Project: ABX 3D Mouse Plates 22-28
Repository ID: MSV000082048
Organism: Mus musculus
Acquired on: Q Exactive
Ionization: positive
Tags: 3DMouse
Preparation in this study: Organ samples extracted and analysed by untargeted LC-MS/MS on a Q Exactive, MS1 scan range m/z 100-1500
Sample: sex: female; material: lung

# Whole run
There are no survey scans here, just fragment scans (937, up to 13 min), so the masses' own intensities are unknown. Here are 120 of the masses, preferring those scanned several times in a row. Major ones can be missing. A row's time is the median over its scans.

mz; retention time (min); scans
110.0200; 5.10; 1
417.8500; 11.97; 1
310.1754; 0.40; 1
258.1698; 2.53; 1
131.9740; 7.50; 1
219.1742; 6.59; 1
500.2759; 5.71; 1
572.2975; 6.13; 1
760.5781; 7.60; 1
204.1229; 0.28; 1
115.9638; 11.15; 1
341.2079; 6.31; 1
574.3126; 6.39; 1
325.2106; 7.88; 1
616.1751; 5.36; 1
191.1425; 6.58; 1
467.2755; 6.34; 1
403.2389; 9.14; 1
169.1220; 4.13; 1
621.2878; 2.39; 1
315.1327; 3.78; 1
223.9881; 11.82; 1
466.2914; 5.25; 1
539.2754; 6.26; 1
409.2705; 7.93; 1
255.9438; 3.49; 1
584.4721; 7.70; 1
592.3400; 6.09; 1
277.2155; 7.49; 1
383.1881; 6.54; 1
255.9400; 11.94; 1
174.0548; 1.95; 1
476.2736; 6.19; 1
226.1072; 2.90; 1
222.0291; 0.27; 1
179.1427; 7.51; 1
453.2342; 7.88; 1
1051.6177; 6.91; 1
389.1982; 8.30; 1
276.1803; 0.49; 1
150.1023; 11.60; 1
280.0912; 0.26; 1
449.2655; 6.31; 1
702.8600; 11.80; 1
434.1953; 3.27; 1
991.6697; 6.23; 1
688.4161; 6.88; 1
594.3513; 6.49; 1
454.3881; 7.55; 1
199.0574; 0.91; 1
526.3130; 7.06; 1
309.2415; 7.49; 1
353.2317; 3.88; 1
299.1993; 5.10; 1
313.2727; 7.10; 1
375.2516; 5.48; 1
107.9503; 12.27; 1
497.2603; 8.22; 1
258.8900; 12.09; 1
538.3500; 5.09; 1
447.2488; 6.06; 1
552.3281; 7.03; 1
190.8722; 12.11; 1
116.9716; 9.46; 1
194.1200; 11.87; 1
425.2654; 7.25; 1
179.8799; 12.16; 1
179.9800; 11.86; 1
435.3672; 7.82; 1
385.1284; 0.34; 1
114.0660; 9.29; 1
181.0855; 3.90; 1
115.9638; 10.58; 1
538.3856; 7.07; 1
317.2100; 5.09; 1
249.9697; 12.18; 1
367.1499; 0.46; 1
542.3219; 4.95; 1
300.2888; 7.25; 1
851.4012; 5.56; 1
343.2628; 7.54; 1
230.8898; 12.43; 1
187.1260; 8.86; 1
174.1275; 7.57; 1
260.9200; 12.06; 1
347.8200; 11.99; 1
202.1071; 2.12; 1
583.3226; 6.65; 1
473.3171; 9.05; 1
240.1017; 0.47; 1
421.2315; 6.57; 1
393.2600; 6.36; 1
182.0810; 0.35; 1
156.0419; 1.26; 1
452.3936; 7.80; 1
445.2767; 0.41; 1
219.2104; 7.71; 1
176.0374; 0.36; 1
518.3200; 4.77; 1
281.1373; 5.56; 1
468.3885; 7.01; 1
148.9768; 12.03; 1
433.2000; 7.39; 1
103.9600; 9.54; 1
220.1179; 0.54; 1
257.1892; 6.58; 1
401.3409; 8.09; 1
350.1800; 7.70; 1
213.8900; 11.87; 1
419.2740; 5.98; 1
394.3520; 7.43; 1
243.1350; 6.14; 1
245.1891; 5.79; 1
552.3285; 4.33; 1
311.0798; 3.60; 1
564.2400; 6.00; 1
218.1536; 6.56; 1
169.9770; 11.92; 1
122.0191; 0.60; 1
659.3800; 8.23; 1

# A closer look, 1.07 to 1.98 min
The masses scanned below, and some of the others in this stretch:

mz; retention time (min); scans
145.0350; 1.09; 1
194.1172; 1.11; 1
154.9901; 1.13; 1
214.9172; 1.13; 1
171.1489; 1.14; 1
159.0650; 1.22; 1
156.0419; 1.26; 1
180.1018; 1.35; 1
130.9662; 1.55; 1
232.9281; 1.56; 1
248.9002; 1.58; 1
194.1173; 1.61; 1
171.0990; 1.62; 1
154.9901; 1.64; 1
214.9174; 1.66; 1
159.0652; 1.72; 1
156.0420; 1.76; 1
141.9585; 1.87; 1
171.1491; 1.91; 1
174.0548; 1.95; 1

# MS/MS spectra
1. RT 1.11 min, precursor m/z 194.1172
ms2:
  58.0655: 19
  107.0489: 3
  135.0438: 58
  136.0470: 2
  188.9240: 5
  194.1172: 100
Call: Tentatively (4-carboxyphenyl)methyl-trimethylazanium, C[N+](C)(C)Cc1ccc(C(=O)O)cc1 (C11H16NO2, [M]+).
Candidates for C11H16NO2 [M]+, with the chance of each:
  (4-carboxyphenyl)methyl-trimethylazanium, C[N+](C)(C)Cc1ccc(C(=O)O)cc1 (0.57)
  (3-carboxyphenyl)methyl-trimethylazanium, C[N+](C)(C)Cc1cccc(C(=O)O)c1 (0.06)
  none of these (0.37)
Peak assignments:
  58.0655 C3H8N+ (loss of C8H8O2)
  107.0489 C7H7O+ (loss of C4H9NO)
  135.0438 C8H7O2+ (loss of C3H9N)
  194.1172 C11H16NO2+ precursor

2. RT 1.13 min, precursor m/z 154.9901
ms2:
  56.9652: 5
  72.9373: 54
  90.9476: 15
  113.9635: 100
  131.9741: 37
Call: Reads as inorganic or metal-containing ion.

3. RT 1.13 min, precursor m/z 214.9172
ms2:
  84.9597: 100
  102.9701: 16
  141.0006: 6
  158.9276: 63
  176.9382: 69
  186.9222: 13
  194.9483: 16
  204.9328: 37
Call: Reads as inorganic or metal-containing ion.

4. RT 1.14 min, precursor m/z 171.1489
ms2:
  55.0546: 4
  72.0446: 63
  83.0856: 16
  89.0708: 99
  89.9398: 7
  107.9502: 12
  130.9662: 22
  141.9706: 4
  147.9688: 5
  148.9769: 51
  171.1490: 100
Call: Tentatively 3-Cyclohexyl-1,1-dimethylurea, CN(C)C(=O)NC1CCCCC1 (C9H18N2O, [M+H]+).
Candidates for C9H18N2O [M+H]+, with the chance of each:
  3-Cyclohexyl-1,1-dimethylurea, CN(C)C(=O)NC1CCCCC1 (0.59)
  none of these (0.41)
Peak assignments:
  55.0546 C4H7+ (loss of C5H12N2O)
  72.0446 C3H6NO+ (loss of C6H13N)
  83.0856 C6H11+ (loss of C3H8N2O)
  89.0708 C3H9N2O+ (loss of C6H10)
  171.1490 C9H19N2O+ precursor

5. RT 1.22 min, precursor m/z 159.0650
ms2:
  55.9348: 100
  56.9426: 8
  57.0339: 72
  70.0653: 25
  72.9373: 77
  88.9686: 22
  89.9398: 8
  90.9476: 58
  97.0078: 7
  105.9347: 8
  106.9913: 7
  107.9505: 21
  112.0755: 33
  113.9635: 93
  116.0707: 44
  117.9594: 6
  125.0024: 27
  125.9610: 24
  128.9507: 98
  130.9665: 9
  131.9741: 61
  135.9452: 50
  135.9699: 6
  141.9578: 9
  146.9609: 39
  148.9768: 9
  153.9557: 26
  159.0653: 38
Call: Low-mass fragments fit 57.0339 C3H5O+. No formula scored well. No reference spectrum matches.

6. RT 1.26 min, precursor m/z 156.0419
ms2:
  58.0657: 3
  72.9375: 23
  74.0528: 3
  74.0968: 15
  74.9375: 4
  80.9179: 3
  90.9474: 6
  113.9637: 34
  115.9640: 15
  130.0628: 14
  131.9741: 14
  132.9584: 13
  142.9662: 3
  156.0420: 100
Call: Reads as inorganic or metal-containing ion. A better scan would help confirm this.

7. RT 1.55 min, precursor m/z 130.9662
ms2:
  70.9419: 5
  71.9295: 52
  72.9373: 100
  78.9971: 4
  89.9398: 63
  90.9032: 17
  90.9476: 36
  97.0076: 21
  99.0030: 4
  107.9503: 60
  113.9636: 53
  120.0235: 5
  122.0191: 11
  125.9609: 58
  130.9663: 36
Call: Likely iron adduct ion: FeC2H5NO2+.

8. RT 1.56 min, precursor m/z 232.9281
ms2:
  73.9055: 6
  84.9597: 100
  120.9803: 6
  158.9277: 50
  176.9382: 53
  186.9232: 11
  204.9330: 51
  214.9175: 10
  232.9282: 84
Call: Reads as inorganic or metal-containing ion.

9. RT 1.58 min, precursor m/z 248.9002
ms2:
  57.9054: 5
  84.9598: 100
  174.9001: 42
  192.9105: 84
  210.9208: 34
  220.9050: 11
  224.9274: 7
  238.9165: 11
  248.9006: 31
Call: Reads as inorganic or metal-containing ion.

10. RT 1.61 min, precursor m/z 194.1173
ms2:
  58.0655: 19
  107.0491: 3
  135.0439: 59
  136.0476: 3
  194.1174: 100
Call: Tentatively (4-carboxyphenyl)methyl-trimethylazanium, C[N+](C)(C)Cc1ccc(C(=O)O)cc1 (C11H16NO2, [M]+).
Candidates for C11H16NO2 [M]+, with the chance of each:
  (4-carboxyphenyl)methyl-trimethylazanium, C[N+](C)(C)Cc1ccc(C(=O)O)cc1 (0.58)
  (3-carboxyphenyl)methyl-trimethylazanium, C[N+](C)(C)Cc1cccc(C(=O)O)c1 (0.06)
  none of these (0.36)
Peak assignments:
  58.0655 C3H8N+ (loss of C8H8O2)
  107.0491 C7H7O+ (loss of C4H9NO)
  135.0439 C8H7O2+ (loss of C3H9N)
  194.1174 C11H16NO2+ precursor

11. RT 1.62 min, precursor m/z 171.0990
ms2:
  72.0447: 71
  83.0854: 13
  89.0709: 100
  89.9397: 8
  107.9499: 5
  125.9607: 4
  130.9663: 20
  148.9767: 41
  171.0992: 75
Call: No formula scored well. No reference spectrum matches.

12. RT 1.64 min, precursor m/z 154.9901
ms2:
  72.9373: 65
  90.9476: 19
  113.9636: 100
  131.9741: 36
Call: Reads as inorganic or metal-containing ion.

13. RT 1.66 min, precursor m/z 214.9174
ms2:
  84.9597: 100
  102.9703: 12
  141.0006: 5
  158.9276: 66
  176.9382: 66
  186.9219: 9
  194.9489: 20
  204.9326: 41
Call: Reads as inorganic or metal-containing ion.

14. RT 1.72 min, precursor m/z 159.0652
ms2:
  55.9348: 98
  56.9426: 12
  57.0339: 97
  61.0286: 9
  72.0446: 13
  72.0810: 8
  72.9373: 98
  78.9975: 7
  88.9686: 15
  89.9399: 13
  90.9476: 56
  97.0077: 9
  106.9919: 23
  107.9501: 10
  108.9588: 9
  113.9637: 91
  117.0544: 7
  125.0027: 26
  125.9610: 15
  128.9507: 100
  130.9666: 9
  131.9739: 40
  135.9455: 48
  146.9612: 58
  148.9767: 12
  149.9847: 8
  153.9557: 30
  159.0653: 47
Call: Best ion formula, uncertain: C7H11O4+. A better scan would help confirm this. Much of the strong signal is not assigned to this ion.

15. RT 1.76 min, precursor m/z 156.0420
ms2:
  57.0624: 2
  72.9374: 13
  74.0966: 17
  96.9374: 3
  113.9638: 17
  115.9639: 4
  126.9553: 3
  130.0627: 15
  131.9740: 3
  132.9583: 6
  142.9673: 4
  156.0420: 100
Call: Reads as inorganic or metal-containing ion. A better scan would help confirm this.

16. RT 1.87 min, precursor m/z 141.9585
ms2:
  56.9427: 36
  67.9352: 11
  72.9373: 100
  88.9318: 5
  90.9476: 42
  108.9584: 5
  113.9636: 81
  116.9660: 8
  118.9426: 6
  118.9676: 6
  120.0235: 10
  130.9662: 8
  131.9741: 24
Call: Reads as inorganic or metal-containing ion.

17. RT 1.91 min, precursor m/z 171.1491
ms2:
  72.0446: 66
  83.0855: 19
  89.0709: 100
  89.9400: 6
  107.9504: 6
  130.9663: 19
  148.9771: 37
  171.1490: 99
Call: Ion C9H19N2O+, likely [M+H]+ of C9H18N2O; structure open.
Candidates for C9H18N2O [M+H]+, with the chance of each:
  3-Cyclohexyl-1,1-dimethylurea, CN(C)C(=O)NC1CCCCC1 (0.49)
  none of these (0.51)
Peak assignments:
  72.0446 C3H6NO+ (loss of C6H13N)
  83.0855 C6H11+ (loss of C3H8N2O)
  89.0709 C3H9N2O+ (loss of C6H10)
  171.1490 C9H19N2O+ precursor

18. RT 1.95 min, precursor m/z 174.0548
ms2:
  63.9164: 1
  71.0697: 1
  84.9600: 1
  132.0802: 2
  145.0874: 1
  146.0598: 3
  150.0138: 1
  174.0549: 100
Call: Ion C10H8NO2+, likely [M+H]+ of C10H7NO2; structure open.

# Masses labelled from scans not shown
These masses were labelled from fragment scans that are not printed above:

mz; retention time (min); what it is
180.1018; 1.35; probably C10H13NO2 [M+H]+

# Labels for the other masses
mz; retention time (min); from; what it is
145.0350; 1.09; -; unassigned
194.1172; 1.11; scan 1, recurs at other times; tentatively (4-carboxyphenyl)methyl-trimethylazanium, C11H16NO2 [M]+, usually a lab contaminant (perhaps background, or a peak's tail)
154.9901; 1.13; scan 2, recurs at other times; probably an inorganic or metal-containing ion (perhaps background, or a peak's tail)
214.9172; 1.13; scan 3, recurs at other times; probably an inorganic or metal-containing ion (perhaps background, or a peak's tail)
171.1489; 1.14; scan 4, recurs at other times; tentatively 3-Cyclohexyl-1,1-dimethylurea, C9H18N2O [M+H]+ (perhaps background, or a peak's tail)
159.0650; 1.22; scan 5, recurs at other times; unassigned (perhaps background, or a peak's tail)
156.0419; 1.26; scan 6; probably an inorganic or metal-containing ion
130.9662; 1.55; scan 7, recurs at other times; probably an iron adduct ion (perhaps background, or a peak's tail)
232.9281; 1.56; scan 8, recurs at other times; probably an inorganic or metal-containing ion (perhaps background, or a peak's tail)
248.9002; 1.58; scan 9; probably an inorganic or metal-containing ion
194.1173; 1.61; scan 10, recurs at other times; tentatively (4-carboxyphenyl)methyl-trimethylazanium, C11H16NO2 [M]+, usually a lab contaminant (perhaps background, or a peak's tail)
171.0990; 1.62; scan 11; unassigned
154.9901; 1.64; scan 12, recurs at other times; probably an inorganic or metal-containing ion (perhaps background, or a peak's tail)
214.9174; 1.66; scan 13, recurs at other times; probably an inorganic or metal-containing ion (perhaps background, or a peak's tail)
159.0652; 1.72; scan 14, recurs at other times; tentatively C7H11O4+ (the spectrum may be mixed) (perhaps background, or a peak's tail)
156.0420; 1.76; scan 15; probably an inorganic or metal-containing ion
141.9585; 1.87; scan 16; probably an inorganic or metal-containing ion
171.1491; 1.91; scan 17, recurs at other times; probably C9H18N2O [M+H]+ (perhaps background, or a peak's tail)
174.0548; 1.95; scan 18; probably C10H7NO2 [M+H]+